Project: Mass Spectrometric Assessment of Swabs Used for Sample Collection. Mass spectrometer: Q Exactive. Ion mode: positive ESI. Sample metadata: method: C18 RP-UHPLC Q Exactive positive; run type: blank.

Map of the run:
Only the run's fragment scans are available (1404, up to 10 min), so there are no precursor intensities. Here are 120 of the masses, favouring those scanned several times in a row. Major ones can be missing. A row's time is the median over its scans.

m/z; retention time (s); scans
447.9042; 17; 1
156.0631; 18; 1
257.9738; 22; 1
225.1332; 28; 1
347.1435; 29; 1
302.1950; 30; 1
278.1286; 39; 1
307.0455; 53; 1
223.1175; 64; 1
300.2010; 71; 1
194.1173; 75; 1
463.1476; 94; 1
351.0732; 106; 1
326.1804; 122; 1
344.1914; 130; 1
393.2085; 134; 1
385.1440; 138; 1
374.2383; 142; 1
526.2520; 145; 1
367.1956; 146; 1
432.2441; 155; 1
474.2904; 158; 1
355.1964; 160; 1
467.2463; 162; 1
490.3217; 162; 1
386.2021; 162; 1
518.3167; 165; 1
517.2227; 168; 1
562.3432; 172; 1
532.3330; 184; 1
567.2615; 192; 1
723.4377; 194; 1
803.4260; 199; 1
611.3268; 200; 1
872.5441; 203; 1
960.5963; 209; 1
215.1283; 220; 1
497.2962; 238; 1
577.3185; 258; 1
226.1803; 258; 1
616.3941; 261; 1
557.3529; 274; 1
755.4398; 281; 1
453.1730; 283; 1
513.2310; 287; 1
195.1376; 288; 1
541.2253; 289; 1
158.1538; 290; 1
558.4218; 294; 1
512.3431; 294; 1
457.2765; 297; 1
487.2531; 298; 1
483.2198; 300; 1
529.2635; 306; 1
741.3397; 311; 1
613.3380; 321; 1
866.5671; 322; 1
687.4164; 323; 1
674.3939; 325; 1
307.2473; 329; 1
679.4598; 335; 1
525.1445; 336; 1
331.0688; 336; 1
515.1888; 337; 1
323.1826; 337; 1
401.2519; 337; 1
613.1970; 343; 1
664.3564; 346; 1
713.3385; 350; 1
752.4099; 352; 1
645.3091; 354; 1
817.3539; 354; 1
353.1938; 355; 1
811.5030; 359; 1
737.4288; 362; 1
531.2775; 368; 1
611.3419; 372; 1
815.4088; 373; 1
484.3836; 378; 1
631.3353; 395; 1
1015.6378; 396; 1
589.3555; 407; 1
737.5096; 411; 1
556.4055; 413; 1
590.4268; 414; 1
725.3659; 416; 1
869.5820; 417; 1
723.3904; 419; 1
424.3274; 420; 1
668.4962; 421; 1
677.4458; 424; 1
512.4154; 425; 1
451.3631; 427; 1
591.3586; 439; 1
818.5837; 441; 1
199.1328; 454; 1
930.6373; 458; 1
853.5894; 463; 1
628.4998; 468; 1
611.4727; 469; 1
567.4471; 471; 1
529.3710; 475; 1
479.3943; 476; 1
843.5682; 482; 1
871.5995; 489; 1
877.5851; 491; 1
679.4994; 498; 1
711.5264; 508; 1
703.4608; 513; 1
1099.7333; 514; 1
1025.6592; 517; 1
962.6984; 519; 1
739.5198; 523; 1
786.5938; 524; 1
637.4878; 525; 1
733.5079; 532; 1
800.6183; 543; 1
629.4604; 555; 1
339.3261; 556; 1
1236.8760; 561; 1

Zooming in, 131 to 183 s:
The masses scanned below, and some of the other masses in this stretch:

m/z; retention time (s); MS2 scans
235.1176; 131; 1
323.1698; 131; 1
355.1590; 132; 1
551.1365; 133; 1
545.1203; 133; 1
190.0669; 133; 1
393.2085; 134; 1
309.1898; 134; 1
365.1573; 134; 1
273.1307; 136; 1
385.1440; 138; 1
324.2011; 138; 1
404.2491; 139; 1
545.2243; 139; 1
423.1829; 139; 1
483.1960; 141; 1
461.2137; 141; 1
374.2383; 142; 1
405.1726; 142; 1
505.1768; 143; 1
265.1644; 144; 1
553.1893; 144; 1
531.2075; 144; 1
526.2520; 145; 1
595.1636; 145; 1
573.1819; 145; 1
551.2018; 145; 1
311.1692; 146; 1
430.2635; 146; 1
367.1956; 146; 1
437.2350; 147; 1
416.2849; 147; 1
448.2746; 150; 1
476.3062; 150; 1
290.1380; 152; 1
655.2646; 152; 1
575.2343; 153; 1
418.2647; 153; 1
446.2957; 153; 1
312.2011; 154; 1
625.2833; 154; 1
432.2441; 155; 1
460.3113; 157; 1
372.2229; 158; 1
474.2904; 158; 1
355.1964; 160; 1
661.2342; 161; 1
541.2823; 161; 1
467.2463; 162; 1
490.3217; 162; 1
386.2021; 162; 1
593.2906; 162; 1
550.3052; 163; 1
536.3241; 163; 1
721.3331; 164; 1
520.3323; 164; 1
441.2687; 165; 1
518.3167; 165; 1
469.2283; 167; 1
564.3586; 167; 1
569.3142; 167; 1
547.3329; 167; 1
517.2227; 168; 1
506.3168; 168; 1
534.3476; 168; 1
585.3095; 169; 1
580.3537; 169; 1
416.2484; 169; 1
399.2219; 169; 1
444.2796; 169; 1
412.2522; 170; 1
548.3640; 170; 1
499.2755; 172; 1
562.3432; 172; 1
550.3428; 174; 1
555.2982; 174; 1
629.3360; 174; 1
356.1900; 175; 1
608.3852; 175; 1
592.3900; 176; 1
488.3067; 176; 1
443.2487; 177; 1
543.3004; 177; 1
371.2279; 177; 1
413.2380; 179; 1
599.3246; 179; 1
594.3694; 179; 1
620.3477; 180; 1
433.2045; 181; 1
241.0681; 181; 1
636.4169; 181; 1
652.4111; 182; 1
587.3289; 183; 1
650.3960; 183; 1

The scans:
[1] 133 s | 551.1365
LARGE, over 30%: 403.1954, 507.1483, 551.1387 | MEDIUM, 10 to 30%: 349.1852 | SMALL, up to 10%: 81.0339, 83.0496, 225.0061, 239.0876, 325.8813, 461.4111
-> Neutral losses: CO2 to 507.1483. By mass alone: 83.0496 C5H7O+, 81.0339 C5H5O+. No confident formula. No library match.

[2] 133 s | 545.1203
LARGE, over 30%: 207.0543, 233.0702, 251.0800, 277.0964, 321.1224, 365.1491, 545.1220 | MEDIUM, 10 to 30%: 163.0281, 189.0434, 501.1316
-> Neutral losses: CO2 to 501.1316. No confident formula. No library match.

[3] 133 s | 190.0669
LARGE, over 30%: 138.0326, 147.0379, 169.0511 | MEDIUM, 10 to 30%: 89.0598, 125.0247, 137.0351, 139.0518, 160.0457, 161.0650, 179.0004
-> By mass alone: 89.0598 C4H9O2+. No confident formula. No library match.

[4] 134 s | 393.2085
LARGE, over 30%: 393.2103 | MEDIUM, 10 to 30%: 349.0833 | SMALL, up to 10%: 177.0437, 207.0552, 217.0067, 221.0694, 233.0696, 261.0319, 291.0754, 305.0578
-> Tentative composition C16H34NaO9+. Another ion of the same compound would help confirm this.

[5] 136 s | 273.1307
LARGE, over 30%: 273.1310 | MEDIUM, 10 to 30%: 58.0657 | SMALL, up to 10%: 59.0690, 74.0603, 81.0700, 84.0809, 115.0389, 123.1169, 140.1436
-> Ion formula C11H22NaO6+; adduct and structure open. Another ion of the same compound would help confirm this.

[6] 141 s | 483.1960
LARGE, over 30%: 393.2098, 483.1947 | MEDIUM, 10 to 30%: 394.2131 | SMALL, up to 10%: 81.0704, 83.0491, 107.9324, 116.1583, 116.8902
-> Formula candidates: C18H37NaO11P+, score 0.14. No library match.

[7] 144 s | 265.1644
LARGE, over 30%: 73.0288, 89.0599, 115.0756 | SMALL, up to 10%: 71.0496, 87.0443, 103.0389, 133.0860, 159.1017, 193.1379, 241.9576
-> Ion formula C12H25O6+; adduct and structure open. Estimated probability 1.00.
Peak formulas, by exact mass:
  115.0756 C6H11O2+
  103.0389 C4H7O3+
  89.0599 C4H9O2+
  87.0443 C4H7O2+
  73.0288 C3H5O2+

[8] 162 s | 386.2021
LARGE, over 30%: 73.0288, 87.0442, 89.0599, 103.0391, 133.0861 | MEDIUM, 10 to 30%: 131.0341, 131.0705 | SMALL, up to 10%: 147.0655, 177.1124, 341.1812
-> Ion C15H32NO10+, likely [M+NH4]+ of C15H28O10; structure open. Estimated probability 0.94.
Peak formulas, by exact mass:
  341.1812 C14H29O9+ (loss of CH3NO)
  147.0655 C6H11O4+
  131.0705 C6H11O3+
  131.0341 C5H7O4+
  103.0391 C4H7O3+
  89.0599 C4H9O2+
  87.0442 C4H7O2+
  73.0288 C3H5O2+

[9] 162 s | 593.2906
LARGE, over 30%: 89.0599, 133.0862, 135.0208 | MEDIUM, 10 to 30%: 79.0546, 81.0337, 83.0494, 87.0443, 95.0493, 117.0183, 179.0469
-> By mass alone: 95.0493 C6H7O+, 89.0599 C4H9O2+, 87.0443 C4H7O2+, 83.0494 C5H7O+, 81.0337 C5H5O+, 79.0546 C6H7+. Commonly read as 89.0599 (polyethylene glycol unit), though other structures fit. Formula candidates: C29H46NaO11+, score 0.11. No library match.

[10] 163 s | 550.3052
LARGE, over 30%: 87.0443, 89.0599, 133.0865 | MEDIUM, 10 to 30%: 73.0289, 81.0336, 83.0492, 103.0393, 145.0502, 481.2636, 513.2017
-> Ion C22H48NO14+, likely [M+NH4]+ of C22H44O14; structure open. Estimated probability 0.94.
Peak formulas, by exact mass:
  145.0502 C6H9O4+
  103.0393 C4H7O3+
  89.0599 C4H9O2+
  87.0443 C4H7O2+
  83.0492 C5H7O+
  81.0336 C5H5O+
  73.0289 C3H5O2+

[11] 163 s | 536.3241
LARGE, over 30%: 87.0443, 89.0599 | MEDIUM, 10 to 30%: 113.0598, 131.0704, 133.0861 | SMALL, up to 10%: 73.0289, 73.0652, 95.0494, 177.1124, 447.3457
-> Ion C22H50NO13+, likely [M+NH4]+ of C22H46O13; structure open. Estimated probability 0.84. Class: Organooxygen compounds.
Peak formulas, by exact mass:
  131.0704 C6H11O3+
  113.0598 C6H9O2+
  95.0494 C6H7O+
  89.0599 C4H9O2+
  87.0443 C4H7O2+
  73.0652 C4H9O+
  73.0289 C3H5O2+

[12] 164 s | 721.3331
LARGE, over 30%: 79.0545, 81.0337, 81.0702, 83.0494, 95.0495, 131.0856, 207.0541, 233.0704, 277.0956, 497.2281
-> By mass alone: 131.0856 C10H11+, 95.0495 C6H7O+, 83.0494 C5H7O+, 81.0702 C6H9+, 81.0337 C5H5O+, 79.0545 C6H7+. No confident formula. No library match.

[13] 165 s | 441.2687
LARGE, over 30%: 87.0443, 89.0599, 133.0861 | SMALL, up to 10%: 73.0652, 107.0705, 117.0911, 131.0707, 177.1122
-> Ion formula C20H41O10+; adduct and structure open. Estimated probability 1.00. Class: Organooxygen compounds.
Peak formulas, by exact mass:
  131.0707 C6H11O3+
  89.0599 C4H9O2+
  87.0443 C4H7O2+
  73.0652 C4H9O+
Candidates, with the chance of each:
  decaethylene glycol, OCCOCCOCCOCCOCCOCCOCCOCCOCCOCCO as [M+H-H2O]+, p=0.20
  CCOCCOCCOCCOCCOCCOCCOCCOCCC(=O)OC as [M+H]+, p=0.10
  C=COCCOCCOCCOCCOCCOCCOCCOCCOCCO as [M+H]+ (in silico), p=0.07
  1,4,7,10,13,16,19,22,25,28-decaoxacyclotriacontane, C1COCCOCCOCCOCCOCCOCCOCCOCCOCCO1 as [M+H]+, p=0.05
  something else, p=0.58

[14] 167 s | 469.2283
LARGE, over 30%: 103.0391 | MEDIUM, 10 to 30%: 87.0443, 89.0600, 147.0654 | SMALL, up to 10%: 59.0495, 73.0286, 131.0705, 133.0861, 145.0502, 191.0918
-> Ion formula C20H37O12+; adduct and structure open. Estimated probability 0.94.
Peak formulas, by exact mass:
  191.0918 C8H15O5+
  147.0654 C6H11O4+
  131.0705 C6H11O3+
  103.0391 C4H7O3+
  89.0600 C4H9O2+
  87.0443 C4H7O2+
  73.0286 C3H5O2+

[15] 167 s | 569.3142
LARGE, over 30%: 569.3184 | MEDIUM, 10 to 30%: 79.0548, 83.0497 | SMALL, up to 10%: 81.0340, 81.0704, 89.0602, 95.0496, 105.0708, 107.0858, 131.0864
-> [M+Na]+ of C24H50O13, probably dodecaethylene glycol, OCCOCCOCCOCCOCCOCCOCCOCCOCCOCCOCCOCCO. Estimated probability 0.78. Class: Organooxygen compounds. Another ion of the same compound would help confirm this.
Peak formulas, by exact mass:
  569.3184 precursor
  131.0864 C10H11+
  107.0858 C8H11+
  105.0708 C8H9+
  95.0496 C6H7O+
  89.0602 C4H9O2+
  83.0497 C5H7O+
  81.0704 C6H9+
  81.0340 C5H5O+
  79.0548 C6H7+

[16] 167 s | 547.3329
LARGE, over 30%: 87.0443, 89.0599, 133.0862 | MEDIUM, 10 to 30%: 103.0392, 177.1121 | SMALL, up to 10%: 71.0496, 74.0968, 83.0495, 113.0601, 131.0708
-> Likely dodecaethylene glycol, OCCOCCOCCOCCOCCOCCOCCOCCOCCOCCOCCOCCO or a close isomer (C24H50O13, [M+H]+). Estimated probability 0.78. Class: Organooxygen compounds.
Peak formulas, by exact mass:
  131.0708 C6H11O3+
  113.0601 C6H9O2+
  103.0392 C4H7O3+
  89.0599 C4H9O2+
  87.0443 C4H7O2+
  71.0496 C4H7O+
Candidates for C24H50O13 [M+H]+, with the chance of each:
  dodecaethylene glycol, OCCOCCOCCOCCOCCOCCOCCOCCOCCOCCOCCOCCO, p=0.40
  something else, p=0.60

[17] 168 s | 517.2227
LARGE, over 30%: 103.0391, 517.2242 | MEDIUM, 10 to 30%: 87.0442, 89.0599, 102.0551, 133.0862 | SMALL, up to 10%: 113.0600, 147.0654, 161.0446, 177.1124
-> By mass alone: 113.0600 C6H9O2+, 103.0391 C4H7O3+, 102.0551 C4H8NO2+, 89.0599 C4H9O2+, 87.0442 C4H7O2+. Commonly read as 89.0599 (polyethylene glycol unit), though other structures fit. Formula candidates: C19H37N2O14+, score 0.29. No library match.

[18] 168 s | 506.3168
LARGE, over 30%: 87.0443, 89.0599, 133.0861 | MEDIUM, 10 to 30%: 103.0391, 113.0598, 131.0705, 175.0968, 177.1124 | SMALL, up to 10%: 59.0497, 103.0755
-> Ion C21H48NO12+, likely [M+NH4]+ of C21H44O12; structure open. Estimated probability 0.96.
Peak formulas, by exact mass:
  175.0968 C8H15O4+
  131.0705 C6H11O3+
  113.0598 C6H9O2+
  103.0755 C5H11O2+
  103.0391 C4H7O3+
  89.0599 C4H9O2+
  87.0443 C4H7O2+
  59.0497 C3H7O+

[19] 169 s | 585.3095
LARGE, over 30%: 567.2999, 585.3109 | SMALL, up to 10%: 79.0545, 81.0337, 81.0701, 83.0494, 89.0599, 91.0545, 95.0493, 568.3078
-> Neutral losses: H2O to 567.2999. Formula candidates: C26H49O14+, score 0.68. The first would be C26H48O14 as [M+H]+. Assuming C26H49O14+: fragments: 567.2999 C26H47O13+, 95.0493 C6H7O+, 91.0545 C7H7+, 89.0599 C4H9O2+, 83.0494 C5H7O+, 81.0701 C6H9+, 81.0337 C5H5O+, 79.0545 C6H7+. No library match.

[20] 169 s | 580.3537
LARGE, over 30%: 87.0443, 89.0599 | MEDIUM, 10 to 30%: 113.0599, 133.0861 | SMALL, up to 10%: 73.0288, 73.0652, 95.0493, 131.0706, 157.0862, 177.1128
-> Tentative composition C24H54NO14+. Estimated probability 0.66.
Peak formulas, by exact mass:
  131.0706 C6H11O3+
  113.0599 C6H9O2+
  95.0493 C6H7O+
  89.0599 C4H9O2+
  87.0443 C4H7O2+
  73.0652 C4H9O+
  73.0288 C3H5O2+
Candidates for C24H50O14 [M+NH4]+, with the chance of each:
  OCCOCCOCCOCCOCCOCCOCCOCCOCCOCCOCCOCCOO, p=0.20
  OCCOCCOCCOCCOCCOCCOOCCOCCOCCOCCOCCOCCO, p=0.04
  something else, p=0.76

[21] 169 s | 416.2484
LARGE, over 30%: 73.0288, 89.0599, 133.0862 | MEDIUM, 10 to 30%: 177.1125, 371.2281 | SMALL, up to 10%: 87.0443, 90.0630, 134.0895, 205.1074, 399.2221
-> Ion C17H38NO10+, likely [M+NH4]+ of C17H34O10; structure open. Estimated probability 0.90.
Peak formulas, by exact mass:
  371.2281 C16H35O9+ (loss of CH3NO)
  205.1074 C9H17O5+
  89.0599 C4H9O2+
  87.0443 C4H7O2+
  73.0288 C3H5O2+
Candidates for C17H34O10 [M+NH4]+, with the chance of each:
  O=COCCOCCOCCOCCOCCOCCOCCOCCO (in silico), p=0.21
  something else, p=0.79

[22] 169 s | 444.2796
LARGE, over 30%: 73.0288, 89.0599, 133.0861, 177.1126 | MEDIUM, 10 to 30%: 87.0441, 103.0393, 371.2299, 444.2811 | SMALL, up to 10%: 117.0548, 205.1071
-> Tentative composition C19H42NO10+. Estimated probability 0.61.
Peak formulas, by exact mass:
  444.2811 precursor
  371.2299 C19H33NO6+•
  205.1071 C9H17O5+
  117.0548 C5H9O3+
  103.0393 C4H7O3+
  89.0599 C4H9O2+
  87.0441 C4H7O2+
  73.0288 C3H5O2+

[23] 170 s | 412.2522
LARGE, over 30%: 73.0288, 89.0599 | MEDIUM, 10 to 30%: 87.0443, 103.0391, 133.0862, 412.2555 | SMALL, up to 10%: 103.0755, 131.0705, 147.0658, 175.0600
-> By mass alone: 103.0391 C4H7O3+, 89.0599 C4H9O2+, 87.0443 C4H7O2+, 73.0288 C3H5O2+. Commonly read as 89.0599 (polyethylene glycol unit), though other structures fit. Formula candidates: C18H38NO9+, score 0.20. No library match.

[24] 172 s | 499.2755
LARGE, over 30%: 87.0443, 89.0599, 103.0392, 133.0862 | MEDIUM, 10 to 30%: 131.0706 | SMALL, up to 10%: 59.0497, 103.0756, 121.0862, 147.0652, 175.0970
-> Ion C22H43O12+, likely [M+H]+ of C22H42O12; structure open. Estimated probability 0.84.
Peak formulas, by exact mass:
  175.0970 C8H15O4+
  147.0652 C6H11O4+
  131.0706 C6H11O3+
  121.0862 C5H13O3+
  103.0756 C5H11O2+
  103.0392 C4H7O3+
  89.0599 C4H9O2+
  87.0443 C4H7O2+
  59.0497 C3H7O+
Candidates for C22H42O12 [M+H]+, with the chance of each:
  O=C1COCCOCCOCCOCCOCCOCCOCCOCCOCCOCCO1 (in silico), p=0.15
  CC(C)(C)OC(=O)COCCOCCOCCOCCOCCOCCOCCOCC(=O)O, p=0.07
  something else, p=0.78

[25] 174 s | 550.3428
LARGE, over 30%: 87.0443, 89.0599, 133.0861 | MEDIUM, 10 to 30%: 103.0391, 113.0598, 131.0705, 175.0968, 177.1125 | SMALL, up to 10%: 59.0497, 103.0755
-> Ion C23H52NO13+, likely [M+NH4]+ of C23H48O13; structure open. Estimated probability 0.88.
Peak formulas, by exact mass:
  175.0968 C8H15O4+
  131.0705 C6H11O3+
  113.0598 C6H9O2+
  103.0755 C5H11O2+
  103.0391 C4H7O3+
  89.0599 C4H9O2+
  87.0443 C4H7O2+
  59.0497 C3H7O+

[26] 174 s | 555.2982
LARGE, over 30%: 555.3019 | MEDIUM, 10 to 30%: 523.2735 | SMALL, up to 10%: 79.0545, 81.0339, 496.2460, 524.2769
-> Appears at about the same time as scan 25, and the two masses fit one molecule, C23H48O13, as [M+NH4]+ there and [M+Na]+ here. So this ion is probably C23H48NaO13+.
Peak formulas, by exact mass:
  555.3019 precursor
  523.2735 C22H44NaO12+ (loss of CH4O)
  81.0339 C5H5O+
  79.0545 C6H7+

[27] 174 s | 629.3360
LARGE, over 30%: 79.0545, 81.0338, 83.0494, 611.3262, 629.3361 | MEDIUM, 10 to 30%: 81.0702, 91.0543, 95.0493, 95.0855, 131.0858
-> Neutral losses: H2O to 611.3262. Formula candidates: C28H53O15+, score 0.73; C41H45N2O4+, score 0.11; C26H54NaO15+, score 0.10. The first would be C28H52O15 as [M+H]+. Assuming C28H53O15+: peaks explained: 611.3262 C28H51O14+, 131.0858 C10H11+, 95.0855 C7H11+, 95.0493 C6H7O+, 91.0543 C7H7+, 83.0494 C5H7O+, 81.0702 C6H9+, 81.0338 C5H5O+, 79.0545 C6H7+. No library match.

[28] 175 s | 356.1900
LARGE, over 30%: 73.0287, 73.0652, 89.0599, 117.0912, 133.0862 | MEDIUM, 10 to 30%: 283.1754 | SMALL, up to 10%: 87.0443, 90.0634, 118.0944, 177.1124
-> Ion C14H30NO9+, likely [M+NH4]+ of C14H26O9; structure open. Estimated probability 0.71.
Peak formulas, by exact mass:
  283.1754 C12H27O7+ (loss of C2H3NO2)
  117.0912 C6H13O2+
  89.0599 C4H9O2+
  87.0443 C4H7O2+
  73.0652 C4H9O+
  73.0287 C3H5O2+
Candidates for C14H26O9 [M+NH4]+, with the chance of each:
  O=C(O)CCOCCOCCOCCOCCOCCC(=O)O, p=0.37
  O=COCCOCCOCCOCCOCCOCCOC=O (in silico), p=0.05
  something else, p=0.58

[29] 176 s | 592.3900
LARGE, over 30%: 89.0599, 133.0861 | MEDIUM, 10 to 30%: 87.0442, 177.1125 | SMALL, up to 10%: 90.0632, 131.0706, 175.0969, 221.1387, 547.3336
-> Ion C26H58NO13+, likely [M+NH4]+ of C26H54O13; structure open. Estimated probability 0.77. Class: Organooxygen compounds.
Peak formulas, by exact mass:
  131.0706 C6H11O3+
  89.0599 C4H9O2+
  87.0442 C4H7O2+
Candidates for C26H54O13 [M+NH4]+, with the chance of each:
  CCOCCOCCOCCOCCOCCOCCOCCOCCOCCOCCOCCOCCO, p=0.43
  OCCOCCOCCOCCOCCOCCCCOCCOCCOCCOCCOCCOCCO, p=0.05
  something else, p=0.52

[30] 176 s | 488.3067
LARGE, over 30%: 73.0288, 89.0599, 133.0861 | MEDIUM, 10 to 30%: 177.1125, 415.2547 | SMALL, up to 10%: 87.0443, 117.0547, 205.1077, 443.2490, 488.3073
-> Ion C21H46NO11+, likely [M+NH4]+ of C21H42O11; structure open. Estimated probability 0.71.
Peak formulas, by exact mass:
  488.3073 precursor
  443.2490 C19H39O11+ (loss of C2H7N)
  415.2547 C18H39O10+ (loss of C3H7NO)
  205.1077 C9H17O5+
  117.0547 C5H9O3+
  89.0599 C4H9O2+
  87.0443 C4H7O2+
  73.0288 C3H5O2+
Candidates, with the chance of each:
  CCOC(=O)CCOCCOCCOCCOCCOCCOCCOCCOCCO as [M+NH4]+, p=0.27
  OCCOCCOCCOCCOCCOCCOCCOCCOCCOCC1CO1 as [M+NH4]+, p=0.07
  NCOCCOCCOCCOCCOCCOCCOCCOCCOCCOCCO as [M+H]+, p=0.03
  O=CCCOCCOCCOCCOCCOCCOCCOCCOCCOCCO as [M+NH4]+ (in silico), p=0.03
  something else, p=0.60

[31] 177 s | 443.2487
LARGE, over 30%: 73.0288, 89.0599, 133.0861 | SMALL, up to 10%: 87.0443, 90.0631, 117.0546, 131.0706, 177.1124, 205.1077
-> Ion C19H39O11+, likely [M+H]+ of C19H38O11; structure open. Estimated probability 0.76.
Peak formulas, by exact mass:
  117.0546 C5H9O3+
  89.0599 C4H9O2+
  87.0443 C4H7O2+
  73.0288 C3H5O2+
Candidates for C19H38O11 [M+H]+, with the chance of each:
  O=COCCOCCOCCOCCOCCOCCOCCOCCOCCO (in silico), p=0.17
  O=C(O)CCOCCOCCOCCOCCOCCOCCOCCOCCO, p=0.05
  something else, p=0.78

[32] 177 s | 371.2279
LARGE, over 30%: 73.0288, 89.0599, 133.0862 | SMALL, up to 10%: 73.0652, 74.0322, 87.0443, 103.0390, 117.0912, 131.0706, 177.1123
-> [M+H]+ of C16H34O9: Octaethylene glycol, OCCOCCOCCOCCOCCOCCOCCOCCO, or an isomer much like it. Estimated probability 0.90. Class: Organooxygen compounds.
Peak formulas, by exact mass:
  117.0912 C6H13O2+
  89.0599 C4H9O2+
  87.0443 C4H7O2+
  73.0652 C4H9O+
  73.0288 C3H5O2+
Candidates for C16H34O9 [M+H]+, with the chance of each:
  Octaethylene glycol, OCCOCCOCCOCCOCCOCCOCCOCCO, p=0.45
  something else, p=0.55

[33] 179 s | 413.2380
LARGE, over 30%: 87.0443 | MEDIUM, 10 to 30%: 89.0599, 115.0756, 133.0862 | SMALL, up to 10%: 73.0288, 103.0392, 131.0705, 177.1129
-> Ion C18H37O10+, likely [M+H]+ of C18H36O10; structure open. Estimated probability 0.97.
Peak formulas, by exact mass:
  115.0756 C6H11O2+
  89.0599 C4H9O2+
  87.0443 C4H7O2+
  73.0288 C3H5O2+
Candidates for C18H36O10 [M+H]+, with the chance of each:
  CC(=O)OCCOCCOCCOCCOCCOCCOCCOCCO (in silico), p=0.15
  OCCOCCOCCOC=COCCOCCOCCOCCOCCO, p=0.08
  COC(=O)CCOCCOCCOCCOCCOCCOCCOCCO, p=0.07
  something else, p=0.70

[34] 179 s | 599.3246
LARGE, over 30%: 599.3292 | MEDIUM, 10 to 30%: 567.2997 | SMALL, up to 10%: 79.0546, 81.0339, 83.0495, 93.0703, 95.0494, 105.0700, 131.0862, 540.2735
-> Ion C25H52NaO14+, likely [M+Na]+ of C25H52O14; structure open. Another ion of the same compound would help confirm this. Estimated probability 0.75.
Peak formulas, by exact mass:
  599.3292 precursor
  567.2997 C24H48NaO13+ (loss of CH4O)
  131.0862 C10H11+
  105.0700 C8H9+
  95.0494 C6H7O+
  93.0703 C7H9+
  83.0495 C5H7O+
  81.0339 C5H5O+
  79.0546 C6H7+

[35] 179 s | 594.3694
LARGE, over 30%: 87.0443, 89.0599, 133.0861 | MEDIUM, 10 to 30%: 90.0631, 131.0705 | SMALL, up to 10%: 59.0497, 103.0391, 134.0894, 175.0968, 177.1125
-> Comes out with scan 34, and together they fit one molecule, C25H52O14, as [M+Na]+ there and [M+NH4]+ here. That would make the ion C25H56NO14+.
Peak formulas, by exact mass:
  175.0968 C8H15O4+
  131.0705 C6H11O3+
  103.0391 C4H7O3+
  89.0599 C4H9O2+
  87.0443 C4H7O2+
  59.0497 C3H7O+

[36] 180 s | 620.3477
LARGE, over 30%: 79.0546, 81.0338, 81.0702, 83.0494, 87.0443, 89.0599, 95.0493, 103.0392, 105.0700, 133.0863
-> By mass alone: 105.0700 C8H9+, 103.0392 C4H7O3+, 95.0493 C6H7O+, 89.0599 C4H9O2+, 87.0443 C4H7O2+, 83.0494 C5H7O+, 81.0702 C6H9+, 81.0338 C5H5O+, 79.0546 C6H7+. Commonly read as 89.0599 (polyethylene glycol unit), though other structures fit. Formula candidates: C26H54NO15+, score 0.17. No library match.

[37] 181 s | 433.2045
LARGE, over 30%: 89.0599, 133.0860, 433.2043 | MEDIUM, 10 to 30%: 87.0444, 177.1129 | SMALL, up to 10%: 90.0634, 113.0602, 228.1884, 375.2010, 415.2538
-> Ion C18H34NaO10+, likely [M+Na]+ of C18H34O10; structure open. Another ion of the same compound would help confirm this. Estimated probability 0.79.
Peak formulas, by exact mass:
  433.2043 precursor
  89.0599 C4H9O2+
  87.0444 C4H7O2+

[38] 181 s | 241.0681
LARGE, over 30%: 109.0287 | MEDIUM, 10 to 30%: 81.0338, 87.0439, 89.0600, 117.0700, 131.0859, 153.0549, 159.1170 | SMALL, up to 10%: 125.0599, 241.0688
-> Tentative composition C9H14NaO6+. The call may need more than this one scan. Estimated probability 0.61.
Peak formulas, by exact mass:
  241.0688 precursor
  153.0549 C8H9O3+
  125.0599 C7H9O2+
  109.0287 C6H5O2+
  89.0600 C4H9O2+
  87.0439 C4H7O2+
  81.0338 C5H5O+
Candidates for C9H14O6 [M+Na]+, with the chance of each:
  triacetin, CC(=O)OCC(COC(C)=O)OC(C)=O, p=0.45
  1,1-diacetyloxypropan-2-yl acetate, CC(=O)OC(C)C(OC(C)=O)OC(C)=O, p=0.03
  something else, p=0.52

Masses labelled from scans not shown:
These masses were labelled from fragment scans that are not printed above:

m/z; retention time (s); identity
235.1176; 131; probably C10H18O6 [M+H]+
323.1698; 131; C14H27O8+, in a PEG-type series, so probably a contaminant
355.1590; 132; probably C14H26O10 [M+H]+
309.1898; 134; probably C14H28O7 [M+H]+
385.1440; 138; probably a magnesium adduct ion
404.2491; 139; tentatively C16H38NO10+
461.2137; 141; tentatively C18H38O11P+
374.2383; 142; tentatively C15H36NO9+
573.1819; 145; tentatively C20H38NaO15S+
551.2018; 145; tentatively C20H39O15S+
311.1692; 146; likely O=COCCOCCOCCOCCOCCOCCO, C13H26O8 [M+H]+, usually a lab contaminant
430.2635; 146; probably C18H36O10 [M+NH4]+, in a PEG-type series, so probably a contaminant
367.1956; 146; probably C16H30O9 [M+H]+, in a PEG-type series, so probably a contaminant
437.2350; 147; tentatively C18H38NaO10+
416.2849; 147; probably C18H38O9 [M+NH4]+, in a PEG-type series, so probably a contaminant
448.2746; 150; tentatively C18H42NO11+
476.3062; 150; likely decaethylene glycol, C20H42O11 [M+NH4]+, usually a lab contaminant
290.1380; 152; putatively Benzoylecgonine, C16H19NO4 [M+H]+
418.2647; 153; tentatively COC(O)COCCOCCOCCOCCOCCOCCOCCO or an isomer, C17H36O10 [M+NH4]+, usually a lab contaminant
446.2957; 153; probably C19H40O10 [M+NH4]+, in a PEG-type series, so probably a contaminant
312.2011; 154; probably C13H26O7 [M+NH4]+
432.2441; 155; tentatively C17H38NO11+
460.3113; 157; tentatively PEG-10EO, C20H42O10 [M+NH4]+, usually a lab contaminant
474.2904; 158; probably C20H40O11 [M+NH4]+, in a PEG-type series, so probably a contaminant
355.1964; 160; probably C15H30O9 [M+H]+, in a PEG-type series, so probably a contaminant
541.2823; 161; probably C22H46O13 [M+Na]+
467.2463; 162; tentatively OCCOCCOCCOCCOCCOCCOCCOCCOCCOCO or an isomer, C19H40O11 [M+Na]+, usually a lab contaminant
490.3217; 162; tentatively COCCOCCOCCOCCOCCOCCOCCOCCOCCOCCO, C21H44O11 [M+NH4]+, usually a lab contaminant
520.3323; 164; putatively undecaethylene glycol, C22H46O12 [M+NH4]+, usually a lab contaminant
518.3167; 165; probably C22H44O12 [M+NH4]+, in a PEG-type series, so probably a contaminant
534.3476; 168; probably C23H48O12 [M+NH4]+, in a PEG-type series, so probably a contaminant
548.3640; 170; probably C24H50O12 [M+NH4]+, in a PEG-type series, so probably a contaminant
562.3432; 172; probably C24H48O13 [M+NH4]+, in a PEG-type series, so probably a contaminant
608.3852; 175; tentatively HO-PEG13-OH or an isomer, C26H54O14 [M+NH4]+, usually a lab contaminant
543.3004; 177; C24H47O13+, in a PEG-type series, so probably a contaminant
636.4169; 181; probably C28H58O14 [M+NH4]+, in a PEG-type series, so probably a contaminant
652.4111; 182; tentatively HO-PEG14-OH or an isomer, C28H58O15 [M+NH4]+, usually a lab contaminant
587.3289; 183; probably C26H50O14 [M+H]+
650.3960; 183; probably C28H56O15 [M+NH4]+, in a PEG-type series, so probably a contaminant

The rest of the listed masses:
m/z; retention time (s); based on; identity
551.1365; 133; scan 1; unlabelled
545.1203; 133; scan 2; unlabelled
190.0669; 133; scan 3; unlabelled
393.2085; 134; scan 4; tentatively C16H34NaO9+
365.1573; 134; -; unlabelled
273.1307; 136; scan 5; probably C11H22NaO6+
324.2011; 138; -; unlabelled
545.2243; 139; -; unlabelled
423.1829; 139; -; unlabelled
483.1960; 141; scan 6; unlabelled
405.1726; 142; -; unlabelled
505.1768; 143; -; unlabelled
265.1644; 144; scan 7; C12H25O6+
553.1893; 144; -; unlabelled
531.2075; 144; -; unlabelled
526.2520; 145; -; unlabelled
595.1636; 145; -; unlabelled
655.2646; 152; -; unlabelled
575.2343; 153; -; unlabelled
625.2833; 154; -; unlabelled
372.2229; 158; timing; probably [M+NH4]+ of the molecule that gives 355.1964 (C15H30O9), in a PEG-type series, so probably a contaminant
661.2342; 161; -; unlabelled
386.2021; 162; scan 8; probably C15H28O10 [M+NH4]+
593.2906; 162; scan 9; unlabelled
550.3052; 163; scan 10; probably C22H44O14 [M+NH4]+
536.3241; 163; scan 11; probably C22H46O13 [M+NH4]+
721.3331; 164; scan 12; unlabelled
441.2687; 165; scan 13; C20H41O10+
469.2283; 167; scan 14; C20H37O12+
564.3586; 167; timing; probably [M+NH4]+ of the molecule that gives 569.3142 (likely dodecaethylene glycol), usually a lab contaminant
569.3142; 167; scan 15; likely dodecaethylene glycol, C24H50O13 [M+Na]+, usually a lab contaminant
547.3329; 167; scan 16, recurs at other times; likely dodecaethylene glycol or an isomer, C24H50O13 [M+H]+, usually a lab contaminant (perhaps background, or a peak's tail)
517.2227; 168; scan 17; unlabelled
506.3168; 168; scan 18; probably C21H44O12 [M+NH4]+
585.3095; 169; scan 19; unlabelled
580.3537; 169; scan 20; tentatively C24H54NO14+
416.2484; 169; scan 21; probably C17H34O10 [M+NH4]+
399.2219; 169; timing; probably [M+H]+ of the molecule that gives 416.2484 (C17H34O10)
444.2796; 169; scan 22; tentatively C19H42NO10+, in a PEG-type series, so probably a contaminant
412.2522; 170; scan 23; unlabelled
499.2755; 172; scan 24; probably C22H42O12 [M+H]+, in a PEG-type series, so probably a contaminant
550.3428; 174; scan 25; probably C23H48O13 [M+NH4]+
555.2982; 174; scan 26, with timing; probably [M+Na]+ of the molecule that gives 550.3428 (C23H48O13)
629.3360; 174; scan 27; unlabelled
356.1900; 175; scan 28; probably C14H26O9 [M+NH4]+
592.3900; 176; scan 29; probably C26H54O13 [M+NH4]+, in a PEG-type series, so probably a contaminant
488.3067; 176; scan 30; probably C21H42O11 [M+NH4]+, in a PEG-type series, so probably a contaminant
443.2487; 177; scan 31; probably C19H38O11 [M+H]+, in a PEG-type series, so probably a contaminant
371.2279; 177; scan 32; Octaethylene glycol or an isomer, C16H34O9 [M+H]+, usually a lab contaminant
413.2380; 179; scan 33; probably C18H36O10 [M+H]+
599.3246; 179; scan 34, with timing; probably [M+Na]+ of the molecule that gives 594.3694 (C25H52O14)
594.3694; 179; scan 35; probably C25H52O14 [M+NH4]+
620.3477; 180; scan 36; unlabelled
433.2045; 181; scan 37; probably C18H34O10 [M+Na]+
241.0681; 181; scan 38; tentatively C9H14NaO6+

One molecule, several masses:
- At 160 s, 2 masses probably come from one molecule, C15H30O9, in a PEG-type series, so probably a contaminant: 355.1964 [M+H]+ and 372.2229 [M+NH4]+.
- At 167 s, 2 masses probably come from one molecule, likely dodecaethylene glycol (C24H50O13), usually a lab contaminant: 569.3142 [M+Na]+ and 564.3586 [M+NH4]+.
- At 169 s, 2 masses probably come from one molecule, C17H34O10: 416.2484 [M+NH4]+ and 399.2219 [M+H]+.
- At 174 s, 2 masses probably come from one molecule, C23H48O13: 550.3428 [M+NH4]+ and 555.2982 [M+Na]+.
- At 179 s, 2 masses probably come from one molecule, C25H52O14: 594.3694 [M+NH4]+ and 599.3246 [M+Na]+.